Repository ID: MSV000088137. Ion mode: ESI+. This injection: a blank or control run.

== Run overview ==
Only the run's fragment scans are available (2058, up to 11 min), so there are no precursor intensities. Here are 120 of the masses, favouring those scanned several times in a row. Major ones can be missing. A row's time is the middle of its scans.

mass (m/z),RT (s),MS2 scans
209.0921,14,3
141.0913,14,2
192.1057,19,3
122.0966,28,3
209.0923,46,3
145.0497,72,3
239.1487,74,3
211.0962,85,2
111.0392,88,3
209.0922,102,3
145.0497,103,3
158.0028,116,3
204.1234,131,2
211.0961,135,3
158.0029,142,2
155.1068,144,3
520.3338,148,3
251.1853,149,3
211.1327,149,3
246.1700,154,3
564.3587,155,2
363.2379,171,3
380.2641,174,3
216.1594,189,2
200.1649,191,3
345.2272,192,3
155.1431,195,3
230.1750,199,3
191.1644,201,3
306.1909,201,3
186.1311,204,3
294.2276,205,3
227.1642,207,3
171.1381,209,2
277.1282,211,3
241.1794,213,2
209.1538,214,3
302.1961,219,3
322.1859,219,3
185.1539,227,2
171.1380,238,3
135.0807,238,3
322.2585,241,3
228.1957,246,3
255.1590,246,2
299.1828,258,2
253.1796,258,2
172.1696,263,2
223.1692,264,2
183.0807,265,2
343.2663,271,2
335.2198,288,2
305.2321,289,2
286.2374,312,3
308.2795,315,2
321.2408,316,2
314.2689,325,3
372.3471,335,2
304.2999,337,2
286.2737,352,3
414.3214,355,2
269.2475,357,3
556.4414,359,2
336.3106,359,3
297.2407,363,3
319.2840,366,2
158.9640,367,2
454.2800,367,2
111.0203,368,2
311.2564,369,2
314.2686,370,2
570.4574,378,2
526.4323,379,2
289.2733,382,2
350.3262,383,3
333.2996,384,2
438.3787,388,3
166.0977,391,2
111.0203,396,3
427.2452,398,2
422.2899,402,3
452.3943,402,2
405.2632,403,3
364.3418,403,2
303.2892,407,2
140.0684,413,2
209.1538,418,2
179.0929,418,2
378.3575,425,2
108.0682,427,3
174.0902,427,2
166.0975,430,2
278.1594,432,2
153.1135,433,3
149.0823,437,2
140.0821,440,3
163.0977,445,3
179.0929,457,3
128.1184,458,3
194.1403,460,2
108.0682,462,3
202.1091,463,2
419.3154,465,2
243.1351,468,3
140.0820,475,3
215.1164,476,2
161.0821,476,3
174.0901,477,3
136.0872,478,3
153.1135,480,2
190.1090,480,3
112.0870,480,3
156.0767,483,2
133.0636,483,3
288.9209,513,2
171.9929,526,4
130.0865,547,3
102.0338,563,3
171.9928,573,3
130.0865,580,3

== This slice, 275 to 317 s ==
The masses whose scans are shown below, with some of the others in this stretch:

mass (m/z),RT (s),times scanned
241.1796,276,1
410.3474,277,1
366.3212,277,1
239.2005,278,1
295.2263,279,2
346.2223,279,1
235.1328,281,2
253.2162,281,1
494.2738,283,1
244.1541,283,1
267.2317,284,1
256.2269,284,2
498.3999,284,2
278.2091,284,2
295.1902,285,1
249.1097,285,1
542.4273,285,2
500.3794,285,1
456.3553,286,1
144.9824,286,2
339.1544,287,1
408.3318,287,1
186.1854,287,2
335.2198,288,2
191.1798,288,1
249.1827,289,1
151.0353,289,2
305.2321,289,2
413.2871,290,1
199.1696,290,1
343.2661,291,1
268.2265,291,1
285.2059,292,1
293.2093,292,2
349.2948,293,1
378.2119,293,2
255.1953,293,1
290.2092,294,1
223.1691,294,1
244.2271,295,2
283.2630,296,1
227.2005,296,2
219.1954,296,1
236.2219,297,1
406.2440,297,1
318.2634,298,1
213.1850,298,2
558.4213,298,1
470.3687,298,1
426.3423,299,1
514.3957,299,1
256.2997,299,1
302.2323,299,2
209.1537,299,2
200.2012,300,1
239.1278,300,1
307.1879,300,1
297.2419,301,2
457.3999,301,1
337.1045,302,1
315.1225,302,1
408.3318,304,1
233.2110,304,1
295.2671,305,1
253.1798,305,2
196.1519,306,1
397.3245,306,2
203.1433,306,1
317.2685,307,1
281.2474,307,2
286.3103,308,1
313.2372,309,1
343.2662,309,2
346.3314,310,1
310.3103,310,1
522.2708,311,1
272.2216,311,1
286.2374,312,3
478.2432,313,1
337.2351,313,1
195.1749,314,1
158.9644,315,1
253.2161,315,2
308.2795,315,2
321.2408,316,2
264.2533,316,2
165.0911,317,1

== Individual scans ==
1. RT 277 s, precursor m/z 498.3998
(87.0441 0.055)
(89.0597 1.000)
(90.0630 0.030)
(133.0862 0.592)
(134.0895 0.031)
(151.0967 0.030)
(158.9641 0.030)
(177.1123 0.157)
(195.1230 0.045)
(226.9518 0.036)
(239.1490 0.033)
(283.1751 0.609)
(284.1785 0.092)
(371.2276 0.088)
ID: Ion formula probably C25H56NO8+.
Fragment ions:
- 283.1751 C12H27O7+
- 195.1230 C8H19O5+
- 177.1123 C8H17O4+
- 133.0862 C6H13O3+
- 89.0597 C4H9O2+
- 87.0441 C4H7O2+
Structure candidates for C25H52O8 [M+NH4]+, most likely first:
- OCCCCCCCCCCCCCOCCOCCOCCOCCOCCOCCO (in silico): 0.09
- CCCCCCCCCCCC(O)COCCOCCOCCOCCOCCOCCO (in silico): 0.03
- none of these: 0.88

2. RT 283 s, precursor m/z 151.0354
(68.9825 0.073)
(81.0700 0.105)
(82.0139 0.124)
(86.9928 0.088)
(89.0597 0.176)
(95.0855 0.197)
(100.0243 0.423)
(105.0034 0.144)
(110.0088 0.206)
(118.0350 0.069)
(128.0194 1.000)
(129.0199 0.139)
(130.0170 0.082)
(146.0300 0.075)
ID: Likely magnesium adduct ion: MgC5H7N2O2+.

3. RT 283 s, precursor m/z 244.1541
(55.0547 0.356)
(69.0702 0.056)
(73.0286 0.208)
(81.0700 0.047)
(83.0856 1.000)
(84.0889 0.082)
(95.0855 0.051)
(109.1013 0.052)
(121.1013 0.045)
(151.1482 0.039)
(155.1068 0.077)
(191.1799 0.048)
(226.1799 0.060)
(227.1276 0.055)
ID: Composition C12H22NO4+; not identified further.
Fragment ions:
- 227.1276 C12H19O4+ (NH3 lost)
- 155.1068 C9H15O2+ (C3H7NO2 lost)
- 121.1013 C9H13+
- 109.1013 C8H13+
- 95.0855 C7H11+
- 83.0856 C6H11+
- 81.0700 C6H9+
- 73.0286 C3H5O2+
- 69.0702 C5H9+
- 55.0547 C4H7+

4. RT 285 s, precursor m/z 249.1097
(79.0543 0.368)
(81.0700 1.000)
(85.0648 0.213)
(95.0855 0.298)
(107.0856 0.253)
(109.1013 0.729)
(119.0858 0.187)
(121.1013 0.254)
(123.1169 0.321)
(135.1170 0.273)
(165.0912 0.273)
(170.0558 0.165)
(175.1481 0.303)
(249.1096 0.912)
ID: [M+Na]+ of C12H18O4; best candidate, uncertain: 1,6-Bis(acryloyloxy)hexane, C=CC(=O)OCCCCCCOC(=O)C=C. This ion alone may not settle the call.
Fragment ions:
- 249.1096 precursor
- 165.0912 C10H13O2+ (C2H5NaO2 lost)
- 135.1170 C10H15+
- 123.1169 C9H15+
- 121.1013 C9H13+
- 119.0858 C9H11+
- 109.1013 C8H13+
- 107.0856 C8H11+
- 95.0855 C7H11+
- 85.0648 C5H9O+
- 81.0700 C6H9+
- 79.0543 C6H7+

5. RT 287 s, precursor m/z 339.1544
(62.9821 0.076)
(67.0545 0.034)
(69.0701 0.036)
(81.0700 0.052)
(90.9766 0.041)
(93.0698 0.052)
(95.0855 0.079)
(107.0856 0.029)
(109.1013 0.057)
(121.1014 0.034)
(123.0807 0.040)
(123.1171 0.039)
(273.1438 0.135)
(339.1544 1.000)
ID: Fragments with one fitting formula: 123.1171 C9H15+, 121.1014 C9H13+, 109.1013 C8H13+, 107.0856 C8H11+, 95.0855 C7H11+, 93.0698 C7H9+, 81.0700 C6H9+, 69.0701 C5H9+, 67.0545 C5H7+.

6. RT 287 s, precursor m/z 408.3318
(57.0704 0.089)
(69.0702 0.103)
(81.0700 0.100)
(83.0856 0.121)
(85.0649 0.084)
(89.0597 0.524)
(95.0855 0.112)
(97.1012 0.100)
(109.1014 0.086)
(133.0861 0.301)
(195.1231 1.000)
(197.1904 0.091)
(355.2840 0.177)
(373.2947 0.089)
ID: Likely formula C21H42O6 ([M+NH4]+, ion C21H46NO6+).
Fragment ions:
- 373.2947 C21H41O5+ (H2O + NH3 lost)
- 355.2840 C21H39O4+ (2 H2O + NH3 lost)
- 197.1904 C13H25O+
- 195.1231 C8H19O5+
- 109.1014 C8H13+
- 97.1012 C7H13+
- 95.0855 C7H11+
- 85.0649 C5H9O+
- 83.0856 C6H11+
- 81.0700 C6H9+
- 69.0702 C5H9+
- 57.0704 C4H9+

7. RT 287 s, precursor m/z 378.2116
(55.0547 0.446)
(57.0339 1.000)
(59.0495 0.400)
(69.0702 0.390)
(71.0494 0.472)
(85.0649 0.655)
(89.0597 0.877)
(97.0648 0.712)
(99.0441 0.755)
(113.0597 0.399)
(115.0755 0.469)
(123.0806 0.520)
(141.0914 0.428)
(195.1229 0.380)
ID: Likely formula C17H28O8 ([M+NH4]+, ion C17H32NO8+).
Fragment ions:
- 195.1229 C8H19O5+
- 141.0914 C8H13O2+
- 115.0755 C6H11O2+
- 113.0597 C6H9O2+
- 99.0441 C5H7O2+
- 97.0648 C6H9O+
- 89.0597 C4H9O2+
- 85.0649 C5H9O+
- 71.0494 C4H7O+
- 69.0702 C5H9+
- 59.0495 C3H7O+
- 57.0339 C3H5O+
- 55.0547 C4H7+
Structure candidates for C17H28O8 [M+NH4]+, most likely first:
- C(OCC(COCC1CO1)(COCC1CO1)COCC1CO1)C1CO1: 0.37
- none of these: 0.63

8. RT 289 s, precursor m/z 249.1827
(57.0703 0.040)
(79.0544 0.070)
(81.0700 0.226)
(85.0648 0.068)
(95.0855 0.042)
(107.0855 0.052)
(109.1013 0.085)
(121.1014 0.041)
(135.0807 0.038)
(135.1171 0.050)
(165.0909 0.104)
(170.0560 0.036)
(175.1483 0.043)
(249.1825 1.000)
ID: Likely formula C14H26O2 ([M+Na]+, ion C14H26NaO2+). This ion alone may not settle the call.
Fragment ions:
- 249.1825 precursor
- 175.1483 C13H19+
- 135.1171 C10H15+
- 121.1014 C9H13+
- 109.1013 C8H13+
- 107.0855 C8H11+
- 95.0855 C7H11+
- 85.0648 C5H9O+
- 81.0700 C6H9+
- 79.0544 C6H7+
- 57.0703 C4H9+

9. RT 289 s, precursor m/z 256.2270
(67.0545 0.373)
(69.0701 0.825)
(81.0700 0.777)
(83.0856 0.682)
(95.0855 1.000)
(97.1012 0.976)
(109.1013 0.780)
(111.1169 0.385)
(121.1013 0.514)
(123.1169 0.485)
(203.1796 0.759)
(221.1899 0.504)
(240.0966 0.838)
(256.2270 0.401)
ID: Likely formula C15H26O2 ([M+NH4]+, ion C15H30NO2+).
Fragment ions:
- 256.2270 precursor
- 221.1899 C15H25O+ (H2O + NH3 lost)
- 203.1796 C15H23+ (2 H2O + NH3 lost)
- 123.1169 C9H15+
- 121.1013 C9H13+
- 111.1169 C8H15+
- 109.1013 C8H13+
- 97.1012 C7H13+
- 95.0855 C7H11+
- 83.0856 C6H11+
- 81.0700 C6H9+
- 69.0701 C5H9+
- 67.0545 C5H7+

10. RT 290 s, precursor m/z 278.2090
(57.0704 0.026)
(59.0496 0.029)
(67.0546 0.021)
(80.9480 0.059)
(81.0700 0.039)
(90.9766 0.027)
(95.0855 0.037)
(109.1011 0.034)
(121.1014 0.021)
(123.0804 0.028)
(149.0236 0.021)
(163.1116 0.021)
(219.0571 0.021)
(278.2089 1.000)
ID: Composition C15H29NNaO2+; not identified further. This ion alone may not settle the call.
Fragment ions:
- 278.2089 precursor
- 121.1014 C9H13+
- 109.1011 C8H13+
- 95.0855 C7H11+
- 81.0700 C6H9+
- 67.0546 C5H7+
- 59.0496 C3H7O+
- 57.0704 C4H9+

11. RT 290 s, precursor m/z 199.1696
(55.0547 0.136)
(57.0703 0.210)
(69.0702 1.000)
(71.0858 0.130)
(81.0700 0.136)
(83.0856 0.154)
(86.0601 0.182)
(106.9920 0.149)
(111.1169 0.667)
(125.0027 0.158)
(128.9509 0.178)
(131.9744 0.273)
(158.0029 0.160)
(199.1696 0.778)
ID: Likely formula C12H22O2 ([M+H]+, ion C12H23O2+).
Fragment ions:
- 199.1696 precursor
- 111.1169 C8H15+ (C4H8O2 lost)
- 83.0856 C6H11+
- 81.0700 C6H9+
- 71.0858 C5H11+
- 69.0702 C5H9+
- 57.0703 C4H9+
- 55.0547 C4H7+

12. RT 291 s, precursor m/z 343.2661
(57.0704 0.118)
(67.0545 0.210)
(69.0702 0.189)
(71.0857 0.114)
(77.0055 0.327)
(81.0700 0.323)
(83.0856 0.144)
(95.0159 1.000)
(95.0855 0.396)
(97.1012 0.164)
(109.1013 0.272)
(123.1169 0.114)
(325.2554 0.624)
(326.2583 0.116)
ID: Ion formula probably C20H39O2S+.
Fragment ions:
- 325.2554 C20H37OS+ (H2O lost)
- 123.1169 C9H15+
- 109.1013 C8H13+
- 97.1012 C7H13+
- 95.0855 C7H11+
- 95.0159 C2H7O2S+
- 83.0856 C6H11+
- 81.0700 C6H9+
- 77.0055 C2H5OS+
- 71.0857 C5H11+
- 69.0702 C5H9+
- 67.0545 C5H7+
- 57.0704 C4H9+
Structure candidates for C20H38O2S [M+H]+, most likely first:
- CCCCCC=CCC=CCCCCCCCCS(=O)CCO (in silico): 0.16
- none of these: 0.84

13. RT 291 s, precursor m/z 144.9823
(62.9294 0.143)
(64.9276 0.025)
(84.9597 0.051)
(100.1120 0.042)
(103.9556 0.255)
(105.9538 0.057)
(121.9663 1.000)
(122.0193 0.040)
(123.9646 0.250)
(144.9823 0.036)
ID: Reads as inorganic or metal-containing ion.

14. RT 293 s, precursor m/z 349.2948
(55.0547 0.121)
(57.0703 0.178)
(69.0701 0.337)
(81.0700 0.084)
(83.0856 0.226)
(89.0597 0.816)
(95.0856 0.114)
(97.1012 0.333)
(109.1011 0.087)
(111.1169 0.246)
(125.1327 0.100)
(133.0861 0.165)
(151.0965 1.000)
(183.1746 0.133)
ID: [M+H]+ of C19H40O5; a weak lead is 2-[2-[2-(2-undecoxyethoxy)ethoxy]ethoxy]ethanol, CCCCCCCCCCCOCCOCCOCCOCCO or something close to it.
Fragment ions:
- 183.1746 C12H23O+
- 151.0965 C6H15O4+
- 125.1327 C9H17+
- 111.1169 C8H15+
- 109.1011 C8H13+
- 97.1012 C7H13+
- 95.0856 C7H11+
- 83.0856 C6H11+
- 81.0700 C6H9+
- 69.0701 C5H9+
- 57.0703 C4H9+
- 55.0547 C4H7+

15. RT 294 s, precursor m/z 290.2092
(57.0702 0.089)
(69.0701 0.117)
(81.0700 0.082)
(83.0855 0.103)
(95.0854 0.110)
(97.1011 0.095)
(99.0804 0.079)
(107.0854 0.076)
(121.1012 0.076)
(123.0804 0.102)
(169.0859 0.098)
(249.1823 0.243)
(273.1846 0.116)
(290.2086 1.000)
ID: Ion formula probably C16H29NNaO2+. This ion alone may not settle the call.
Fragment ions:
- 290.2086 precursor
- 249.1823 C14H26NaO2+ (C2H3N lost)
- 121.1012 C9H13+
- 107.0854 C8H11+
- 99.0804 C6H11O+
- 97.1011 C7H13+
- 95.0854 C7H11+
- 83.0855 C6H11+
- 81.0700 C6H9+
- 69.0701 C5H9+
- 57.0702 C4H9+

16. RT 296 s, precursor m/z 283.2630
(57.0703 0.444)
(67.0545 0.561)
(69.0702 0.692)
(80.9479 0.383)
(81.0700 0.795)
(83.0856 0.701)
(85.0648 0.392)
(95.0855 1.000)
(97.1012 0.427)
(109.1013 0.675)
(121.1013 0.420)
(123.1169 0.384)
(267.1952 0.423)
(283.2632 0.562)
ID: Likely formula C18H34O2 ([M+H]+, ion C18H35O2+).
Fragment ions:
- 283.2632 precursor
- 123.1169 C9H15+
- 121.1013 C9H13+
- 109.1013 C8H13+
- 97.1012 C7H13+
- 95.0855 C7H11+
- 85.0648 C5H9O+
- 83.0856 C6H11+
- 81.0700 C6H9+
- 69.0702 C5H9+
- 67.0545 C5H7+
- 57.0703 C4H9+

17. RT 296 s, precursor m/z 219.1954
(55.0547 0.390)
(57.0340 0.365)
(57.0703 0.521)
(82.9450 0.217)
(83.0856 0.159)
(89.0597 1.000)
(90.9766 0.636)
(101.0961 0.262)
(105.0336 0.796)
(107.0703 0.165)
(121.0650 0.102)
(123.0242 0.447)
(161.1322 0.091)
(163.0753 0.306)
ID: [M+H]+ of C12H26O3; best candidate, uncertain: 1-[2-(2-butoxyethoxy)ethoxy]butane, CCCCOCCOCCOCCCC. Class: Organooxygen compounds.
Fragment ions:
- 107.0703 C4H11O3+
- 101.0961 C6H13O+
- 83.0856 C6H11+
- 57.0703 C4H9+
- 57.0340 C3H5O+
- 55.0547 C4H7+
Structure candidates for C12H26O3 [M+H]+, most likely first:
- 1-[2-(2-butoxyethoxy)ethoxy]butane, CCCCOCCOCCOCCCC: 0.62
- none of these: 0.38

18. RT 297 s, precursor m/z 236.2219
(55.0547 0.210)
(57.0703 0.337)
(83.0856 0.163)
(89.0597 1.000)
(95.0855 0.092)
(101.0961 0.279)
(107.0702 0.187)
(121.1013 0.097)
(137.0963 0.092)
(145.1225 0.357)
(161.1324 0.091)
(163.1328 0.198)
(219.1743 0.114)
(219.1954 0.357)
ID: Elutes with scan 17, and together they fit one molecule, C12H26O3, as [M+H]+ there and [M+NH4]+ here. [M+NH4]+ of C12H26O3, probably 1-[2-(2-butoxyethoxy)ethoxy]butane, CCCCOCCOCCOCCCC.
Fragment ions:
- 219.1954 C12H27O3+ (NH3 lost)
- 163.1328 C8H19O3+ (*OCCOCCOCCCC)
- 121.1013 C9H13+
- 107.0702 C4H11O3+
- 101.0961 C6H13O+ (*CCOCCCC)
- 95.0855 C7H11+
- 83.0856 C6H11+
- 57.0703 C4H9+ (*CCCC)
- 55.0547 C4H7+
Structure candidates for C12H26O3 [M+NH4]+, most likely first:
- 1-[2-(2-butoxyethoxy)ethoxy]butane, CCCCOCCOCCOCCCC: 0.74
- none of these: 0.26

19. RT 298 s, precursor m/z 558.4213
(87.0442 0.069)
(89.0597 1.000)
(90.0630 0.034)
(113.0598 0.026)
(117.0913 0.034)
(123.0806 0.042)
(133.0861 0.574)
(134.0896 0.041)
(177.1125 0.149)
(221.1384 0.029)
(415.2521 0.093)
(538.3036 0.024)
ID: [M+NH4]+ of C27H56O10; best candidate, uncertain: CCCCCCCCCOCCOCCOCCOCCOCCOCCOCCOCCOCCO. Class: Organooxygen compounds.
Fragment ions:
- 177.1125 C8H17O4+
- 133.0861 C6H13O3+
- 89.0597 C4H9O2+
- 87.0442 C4H7O2+
Structure candidates for C27H56O10 [M+NH4]+, most likely first:
- CCCCCCCCCOCCOCCOCCOCCOCCOCCOCCOCCOCCO: 0.67
- none of these: 0.33

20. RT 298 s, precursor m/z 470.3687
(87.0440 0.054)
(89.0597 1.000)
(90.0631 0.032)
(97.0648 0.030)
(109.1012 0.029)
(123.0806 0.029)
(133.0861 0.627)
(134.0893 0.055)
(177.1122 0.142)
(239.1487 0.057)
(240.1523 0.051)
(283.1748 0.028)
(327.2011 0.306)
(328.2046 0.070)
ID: Likely formula C23H48O8 ([M+NH4]+, ion C23H52NO8+). Class: Organooxygen compounds.
Fragment ions:
- 327.2011 C14H31O8+
- 239.1487 C10H23O6+
- 177.1122 C8H17O4+
- 133.0861 C6H13O3+
- 89.0597 C4H9O2+
- 87.0440 C4H7O2+

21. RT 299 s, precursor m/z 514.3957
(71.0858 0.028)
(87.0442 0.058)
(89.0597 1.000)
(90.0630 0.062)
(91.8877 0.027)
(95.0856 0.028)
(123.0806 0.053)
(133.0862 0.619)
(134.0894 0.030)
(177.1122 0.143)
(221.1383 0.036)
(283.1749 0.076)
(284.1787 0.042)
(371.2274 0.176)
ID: [M+NH4]+ of C25H52O9; best candidate, uncertain: CCCCCCCCCOCCOCCOCCOCCOCCOCCOCCOCCO. Class: Organooxygen compounds.
Fragment ions:
- 371.2274 C16H35O9+
- 283.1749 C12H27O7+
- 177.1122 C8H17O4+
- 133.0862 C6H13O3+
- 89.0597 C4H9O2+
- 87.0442 C4H7O2+
Structure candidates for C25H52O9 [M+NH4]+, most likely first:
- CCCCCCCCCOCCOCCOCCOCCOCCOCCOCCOCCO: 0.60
- none of these: 0.40

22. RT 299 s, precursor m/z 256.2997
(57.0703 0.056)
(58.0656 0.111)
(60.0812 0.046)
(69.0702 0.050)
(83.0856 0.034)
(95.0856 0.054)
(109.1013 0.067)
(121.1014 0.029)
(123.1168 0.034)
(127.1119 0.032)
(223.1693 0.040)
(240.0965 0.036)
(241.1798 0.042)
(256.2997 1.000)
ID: Composition C17H38N+; not identified further.

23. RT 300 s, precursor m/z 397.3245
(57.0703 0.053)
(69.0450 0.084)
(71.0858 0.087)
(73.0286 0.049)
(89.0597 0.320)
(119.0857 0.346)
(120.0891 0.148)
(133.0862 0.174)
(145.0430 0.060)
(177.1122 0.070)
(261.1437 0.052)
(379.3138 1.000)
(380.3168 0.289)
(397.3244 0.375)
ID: Neutral losses: H2O to 379.3138. Fragments with one fitting formula: 133.0862 C6H13O3+, 119.0857 C9H11+, 89.0597 C4H9O2+, 71.0858 C5H11+, 69.0450 C3H5N2+, 57.0703 C4H9+.

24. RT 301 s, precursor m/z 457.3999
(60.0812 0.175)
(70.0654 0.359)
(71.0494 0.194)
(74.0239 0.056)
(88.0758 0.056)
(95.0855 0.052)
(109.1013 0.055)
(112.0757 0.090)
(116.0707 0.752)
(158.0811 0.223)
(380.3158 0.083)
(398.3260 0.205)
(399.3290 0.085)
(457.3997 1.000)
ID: Neutral losses: C3H9N to 398.3260. Candidate ion formulas, none certain: C26H53N2O4+, score 0.64. If right, neutral C26H52N2O4, [M+H]+. Under C26H53N2O4+: fragments: 398.3260 C23H44NO4+, 380.3158 C23H42NO3+, 158.0811 C7H12NO3+, 116.0707 C5H10NO2+, 112.0757 C6H10NO+, 109.1013 C8H13+, 95.0855 C7H11+, 88.0758 C4H10NO+, 74.0239 C2H4NO2+, 71.0494 C4H7O+, 70.0654 C4H8N+, 60.0812 C3H10N+.

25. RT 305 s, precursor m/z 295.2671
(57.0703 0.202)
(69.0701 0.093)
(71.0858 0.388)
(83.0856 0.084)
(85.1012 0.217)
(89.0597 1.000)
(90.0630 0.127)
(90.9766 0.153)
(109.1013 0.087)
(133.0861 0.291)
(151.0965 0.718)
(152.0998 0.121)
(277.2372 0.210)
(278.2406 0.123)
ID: Neutral losses: NH3 to 278.2406. Fragments with one fitting formula: 89.0597 C4H9O2+, 85.1012 C6H13+, 83.0856 C6H11+, 71.0858 C5H11+, 69.0701 C5H9+, 57.0703 C4H9+.

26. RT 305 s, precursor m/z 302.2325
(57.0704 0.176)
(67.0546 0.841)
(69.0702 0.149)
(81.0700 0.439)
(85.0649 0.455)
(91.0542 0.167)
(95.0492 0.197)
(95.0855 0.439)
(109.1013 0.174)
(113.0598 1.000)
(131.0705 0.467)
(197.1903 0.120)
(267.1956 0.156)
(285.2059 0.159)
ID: Composition C16H32NO4+; not identified further.
Fragment ions:
- 285.2059 C16H29O4+ (NH3 lost)
- 267.1956 C16H27O3+ (H2O + NH3 lost)
- 197.1903 C13H25O+
- 131.0705 C6H11O3+
- 113.0598 C6H9O2+
- 109.1013 C8H13+
- 95.0855 C7H11+
- 95.0492 C6H7O+
- 91.0542 C7H7+
- 85.0649 C5H9O+
- 81.0700 C6H9+
- 69.0702 C5H9+
- 67.0546 C5H7+
- 57.0704 C4H9+

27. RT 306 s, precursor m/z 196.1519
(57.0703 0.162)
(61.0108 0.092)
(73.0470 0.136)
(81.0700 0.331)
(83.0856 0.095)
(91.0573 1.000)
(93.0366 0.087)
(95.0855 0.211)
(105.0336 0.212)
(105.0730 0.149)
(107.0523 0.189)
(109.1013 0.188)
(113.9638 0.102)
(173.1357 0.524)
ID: Unassigned.

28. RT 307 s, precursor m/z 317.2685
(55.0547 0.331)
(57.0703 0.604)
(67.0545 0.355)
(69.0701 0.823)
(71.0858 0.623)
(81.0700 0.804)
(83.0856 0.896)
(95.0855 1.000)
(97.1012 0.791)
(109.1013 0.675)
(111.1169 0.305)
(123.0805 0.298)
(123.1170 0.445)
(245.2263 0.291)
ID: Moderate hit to 9,10-Dihydroxystearic acid, C(CCCCCCC)C(O)C(O)CCCCCCCC(=O)O; C18H36O4 as [M+H]+. The formula is firmer than the structure. In shorthand, FA 18:0;O2. Chain, branch and double-bond positions are not determined.
Fragment ions:
- 109.1013 C8H13+
- 97.1012 C7H13+
- 95.0855 C7H11+
- 83.0856 C6H11+
- 81.0700 C6H9+
- 71.0858 C5H11+
- 69.0701 C5H9+
- 67.0545 C5H7+
- 57.0703 C4H9+
- 55.0547 C4H7+

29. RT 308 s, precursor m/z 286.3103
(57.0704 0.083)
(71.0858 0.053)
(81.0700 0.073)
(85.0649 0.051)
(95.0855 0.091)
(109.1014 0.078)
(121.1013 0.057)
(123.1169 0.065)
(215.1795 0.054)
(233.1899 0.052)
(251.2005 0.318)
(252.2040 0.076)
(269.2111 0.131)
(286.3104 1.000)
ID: Composition C18H40NO+; not identified further. A better scan would help confirm this.

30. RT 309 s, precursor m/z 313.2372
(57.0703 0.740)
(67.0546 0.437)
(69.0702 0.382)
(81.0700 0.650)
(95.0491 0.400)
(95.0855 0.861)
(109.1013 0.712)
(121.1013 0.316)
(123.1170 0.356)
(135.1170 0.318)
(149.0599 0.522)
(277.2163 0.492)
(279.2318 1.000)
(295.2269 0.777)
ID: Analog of FA 18:2;O; mass difference +15.9949, +O. Ion C18H33O4+, neutral C18H32O4. The formula is firmer than the structure.
Fragment ions:
- 295.2269 C18H31O3+ (H2O lost)
- 277.2163 C18H29O2+ (2 H2O lost)
- 135.1170 C10H15+
- 123.1170 C9H15+
- 121.1013 C9H13+
- 109.1013 C8H13+
- 95.0855 C7H11+
- 95.0491 C6H7O+
- 81.0700 C6H9+
- 69.0702 C5H9+
- 67.0546 C5H7+
- 57.0703 C4H9+

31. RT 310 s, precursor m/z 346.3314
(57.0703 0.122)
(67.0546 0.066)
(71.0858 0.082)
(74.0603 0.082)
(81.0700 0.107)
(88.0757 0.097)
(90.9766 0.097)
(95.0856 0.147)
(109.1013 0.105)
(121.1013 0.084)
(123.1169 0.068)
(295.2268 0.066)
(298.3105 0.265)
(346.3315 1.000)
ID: Ion formula probably C20H44NO3+.
Fragment ions:
- 346.3315 precursor
- 298.3105 C19H40NO+ (CH4O2 lost)
- 123.1169 C9H15+
- 121.1013 C9H13+
- 109.1013 C8H13+
- 95.0856 C7H11+
- 88.0757 C4H10NO+
- 81.0700 C6H9+
- 74.0603 C3H8NO+
- 71.0858 C5H11+
- 67.0546 C5H7+
- 57.0703 C4H9+

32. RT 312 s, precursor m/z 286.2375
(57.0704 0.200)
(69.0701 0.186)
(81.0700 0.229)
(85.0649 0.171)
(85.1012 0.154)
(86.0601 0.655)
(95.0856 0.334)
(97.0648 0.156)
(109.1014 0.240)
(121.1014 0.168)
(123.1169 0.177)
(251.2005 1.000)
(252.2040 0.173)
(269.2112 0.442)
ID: Composition C16H32NO3+; not identified further.
Fragment ions:
- 269.2112 C16H29O3+ (NH3 lost)
- 251.2005 C16H27O2+ (H2O + NH3 lost)
- 123.1169 C9H15+
- 121.1014 C9H13+
- 109.1014 C8H13+
- 97.0648 C6H9O+
- 95.0856 C7H11+
- 85.1012 C6H13+
- 85.0649 C5H9O+
- 81.0700 C6H9+
- 69.0701 C5H9+
- 57.0704 C4H9+

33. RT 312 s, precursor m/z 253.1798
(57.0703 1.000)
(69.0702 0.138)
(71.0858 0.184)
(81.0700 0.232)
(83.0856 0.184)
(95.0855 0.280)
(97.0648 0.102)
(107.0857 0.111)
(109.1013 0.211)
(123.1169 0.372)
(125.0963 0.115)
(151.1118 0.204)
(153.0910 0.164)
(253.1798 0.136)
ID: Composition C15H25O3+; not identified further.
Fragment ions:
- 253.1798 precursor
- 153.0910 C9H13O2+
- 151.1118 C10H15O+
- 125.0963 C8H13O+
- 123.1169 C9H15+
- 109.1013 C8H13+
- 107.0857 C8H11+
- 97.0648 C6H9O+
- 95.0855 C7H11+
- 83.0856 C6H11+
- 81.0700 C6H9+
- 71.0858 C5H11+
- 69.0702 C5H9+
- 57.0703 C4H9+

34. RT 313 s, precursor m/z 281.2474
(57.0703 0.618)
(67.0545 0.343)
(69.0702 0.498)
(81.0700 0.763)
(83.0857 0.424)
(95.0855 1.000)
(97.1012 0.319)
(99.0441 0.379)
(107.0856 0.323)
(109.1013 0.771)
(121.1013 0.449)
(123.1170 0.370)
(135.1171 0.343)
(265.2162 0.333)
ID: Appears at about the same time as scan 28, and the two masses fit one molecule, C18H36O4, as [M+H]+ there and [M+H-2H2O]+ here. The ion is then C18H33O2+.
Fragment ions:
- 265.2162 C17H29O2+ (CH4 lost)
- 135.1171 C10H15+
- 123.1170 C9H15+
- 121.1013 C9H13+
- 109.1013 C8H13+
- 107.0856 C8H11+
- 99.0441 C5H7O2+
- 97.1012 C7H13+
- 95.0855 C7H11+
- 83.0857 C6H11+
- 81.0700 C6H9+
- 69.0702 C5H9+
- 67.0545 C5H7+
- 57.0703 C4H9+

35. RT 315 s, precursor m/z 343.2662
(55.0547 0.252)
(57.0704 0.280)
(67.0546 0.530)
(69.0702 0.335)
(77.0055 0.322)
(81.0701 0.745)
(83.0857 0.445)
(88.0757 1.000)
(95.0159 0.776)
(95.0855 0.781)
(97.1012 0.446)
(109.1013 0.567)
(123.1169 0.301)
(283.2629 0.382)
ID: Fragments with one fitting formula: 123.1169 C9H15+, 109.1013 C8H13+, 97.1012 C7H13+, 95.0855 C7H11+, 88.0757 C4H10NO+, 83.0857 C6H11+, 81.0701 C6H9+, 69.0702 C5H9+, 67.0546 C5H7+, 57.0704 C4H9+, 55.0547 C4H7+.

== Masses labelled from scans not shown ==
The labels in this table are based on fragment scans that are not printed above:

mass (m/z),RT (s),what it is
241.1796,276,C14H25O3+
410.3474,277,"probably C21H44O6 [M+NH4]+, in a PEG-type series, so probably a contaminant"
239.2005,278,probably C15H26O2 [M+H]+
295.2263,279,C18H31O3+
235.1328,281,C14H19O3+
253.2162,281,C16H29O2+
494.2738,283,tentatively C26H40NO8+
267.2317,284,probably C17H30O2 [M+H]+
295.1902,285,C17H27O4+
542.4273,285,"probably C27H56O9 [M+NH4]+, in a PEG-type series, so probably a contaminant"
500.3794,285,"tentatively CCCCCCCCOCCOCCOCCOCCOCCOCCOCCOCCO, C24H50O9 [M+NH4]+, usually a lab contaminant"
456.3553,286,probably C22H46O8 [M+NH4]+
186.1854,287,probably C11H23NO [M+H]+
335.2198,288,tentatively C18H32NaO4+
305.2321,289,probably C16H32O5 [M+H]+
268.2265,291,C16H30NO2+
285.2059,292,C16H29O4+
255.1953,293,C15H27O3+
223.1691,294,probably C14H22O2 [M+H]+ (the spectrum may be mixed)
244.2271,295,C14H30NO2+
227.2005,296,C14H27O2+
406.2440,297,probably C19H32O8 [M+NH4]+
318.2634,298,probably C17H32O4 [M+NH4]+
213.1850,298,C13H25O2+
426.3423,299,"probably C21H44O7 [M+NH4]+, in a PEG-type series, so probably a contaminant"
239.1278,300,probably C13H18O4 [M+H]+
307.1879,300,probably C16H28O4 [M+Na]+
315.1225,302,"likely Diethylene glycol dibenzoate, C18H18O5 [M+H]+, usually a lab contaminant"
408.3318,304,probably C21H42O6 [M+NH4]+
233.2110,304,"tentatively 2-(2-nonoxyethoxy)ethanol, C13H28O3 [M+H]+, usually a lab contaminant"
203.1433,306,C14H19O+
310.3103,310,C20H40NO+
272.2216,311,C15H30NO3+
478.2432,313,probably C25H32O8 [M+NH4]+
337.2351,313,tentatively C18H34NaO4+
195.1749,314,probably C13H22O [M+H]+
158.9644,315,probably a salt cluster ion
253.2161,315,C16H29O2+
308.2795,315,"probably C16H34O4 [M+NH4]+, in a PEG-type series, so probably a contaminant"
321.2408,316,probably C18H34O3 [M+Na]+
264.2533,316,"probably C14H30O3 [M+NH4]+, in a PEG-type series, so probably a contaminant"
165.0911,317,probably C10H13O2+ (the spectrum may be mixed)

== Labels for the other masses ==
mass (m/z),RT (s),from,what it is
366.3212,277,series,"likely a PEG-type polymer or detergent, one of a series 44.026 Da apart in neutral mass"
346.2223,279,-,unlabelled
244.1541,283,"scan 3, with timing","probably [M+NH4]+ of the molecule that gives 249.1097 (tentatively 1,6-Bis(acryloyloxy)hexane), usually a lab contaminant"
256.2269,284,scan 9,probably C15H26O2 [M+NH4]+
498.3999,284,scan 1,"tentatively C25H56NO8+, in a PEG-type series, so probably a contaminant"
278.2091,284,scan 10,probably C15H29NNaO2+
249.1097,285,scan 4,"tentatively 1,6-Bis(acryloyloxy)hexane, C12H18O4 [M+Na]+, usually a lab contaminant"
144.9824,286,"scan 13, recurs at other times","probably an inorganic or metal-containing ion (perhaps background, or a peak's tail)"
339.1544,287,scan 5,unlabelled
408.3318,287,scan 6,probably C21H42O6 [M+NH4]+
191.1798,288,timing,probably [M+H-2H2O]+ of the molecule that gives 249.1827 (C14H26O2)
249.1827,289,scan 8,probably C14H26O2 [M+Na]+
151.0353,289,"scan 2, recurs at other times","probably a magnesium adduct ion (perhaps background, or a peak's tail)"
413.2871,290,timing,probably [M+Na]+ of the molecule that gives 408.3318 (C21H42O6)
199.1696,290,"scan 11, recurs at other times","probably C12H22O2 [M+H]+ (perhaps background, or a peak's tail)"
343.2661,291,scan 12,tentatively C20H39O2S+
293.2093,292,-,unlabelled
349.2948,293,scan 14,"tentatively 2-[2-[2-(2-undecoxyethoxy)ethoxy]ethoxy]ethanol or an isomer, C19H40O5 [M+H]+, usually a lab contaminant"
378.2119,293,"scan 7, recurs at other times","probably C17H28O8 [M+NH4]+ (perhaps background, or a peak's tail)"
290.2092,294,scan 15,tentatively C16H29NNaO2+
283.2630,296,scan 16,probably C18H34O2 [M+H]+
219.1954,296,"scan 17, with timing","probably [M+H]+ of the molecule that gives 236.2219 (likely 1-[2-(2-butoxyethoxy)ethoxy]butane), usually a lab contaminant"
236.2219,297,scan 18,"likely 1-[2-(2-butoxyethoxy)ethoxy]butane, C12H26O3 [M+NH4]+, usually a lab contaminant"
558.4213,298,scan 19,"tentatively CCCCCCCCCOCCOCCOCCOCCOCCOCCOCCOCCOCCO, C27H56O10 [M+NH4]+, usually a lab contaminant"
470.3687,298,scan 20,"probably C23H48O8 [M+NH4]+, in a PEG-type series, so probably a contaminant"
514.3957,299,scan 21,"tentatively CCCCCCCCCOCCOCCOCCOCCOCCOCCOCCOCCO, C25H52O9 [M+NH4]+, usually a lab contaminant"
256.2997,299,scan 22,probably C17H38N+
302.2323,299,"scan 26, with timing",probably [M+NH4]+ of the molecule that gives 307.1879 (C16H28O4)
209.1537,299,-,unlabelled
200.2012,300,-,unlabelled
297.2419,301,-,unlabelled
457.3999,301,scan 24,unlabelled
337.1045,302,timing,"probably [M+Na]+ of the molecule that gives 315.1225 (likely Diethylene glycol dibenzoate), usually a lab contaminant"
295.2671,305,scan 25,unlabelled
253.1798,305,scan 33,C15H25O3+
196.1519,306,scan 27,unlabelled
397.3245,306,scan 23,unlabelled
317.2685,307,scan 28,"tentatively 9,10-Dihydroxystearic acid or an isomer, C18H36O4 [M+H]+"
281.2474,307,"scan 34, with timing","probably [M+H-2H2O]+ of the molecule that gives 317.2685 (tentatively 9,10-Dihydroxystearic acid or an isomer)"
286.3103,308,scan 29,probably C18H40NO+
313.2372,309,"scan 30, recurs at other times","C18H33O4+ (perhaps background, or a peak's tail)"
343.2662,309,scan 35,unlabelled
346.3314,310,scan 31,tentatively C20H44NO3+
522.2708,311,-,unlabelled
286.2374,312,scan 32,C16H32NO3+

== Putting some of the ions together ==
- At 285 s, 2 masses probably come from one molecule, tentatively 1,6-Bis(acryloyloxy)hexane (C12H18O4), usually a lab contaminant: 249.1097 [M+Na]+ and 244.1541 [M+NH4]+.
- At 287 s, 2 masses probably come from one molecule, C21H42O6: 408.3318 [M+NH4]+ and 413.2871 [M+Na]+.
- At 289 s, 2 masses probably come from one molecule, C14H26O2: 249.1827 [M+Na]+ and 191.1798 [M+H-2H2O]+.
- At 297 s, 2 masses probably come from one molecule, likely 1-[2-(2-butoxyethoxy)ethoxy]butane (C12H26O3), usually a lab contaminant: 236.2219 [M+NH4]+ and 219.1954 [M+H]+.
- At 300 s, 2 masses probably come from one molecule, C16H28O4: 307.1879 [M+Na]+ and 302.2323 [M+NH4]+.
- At 302 s, 2 masses probably come from one molecule, likely Diethylene glycol dibenzoate (C18H18O5), usually a lab contaminant: 315.1225 [M+H]+ and 337.1045 [M+Na]+.
- At 307 s, 2 masses probably come from one molecule, tentatively 9,10-Dihydroxystearic acid or an isomer (C18H36O4): 317.2685 [M+H]+ and 281.2474 [M+H-2H2O]+.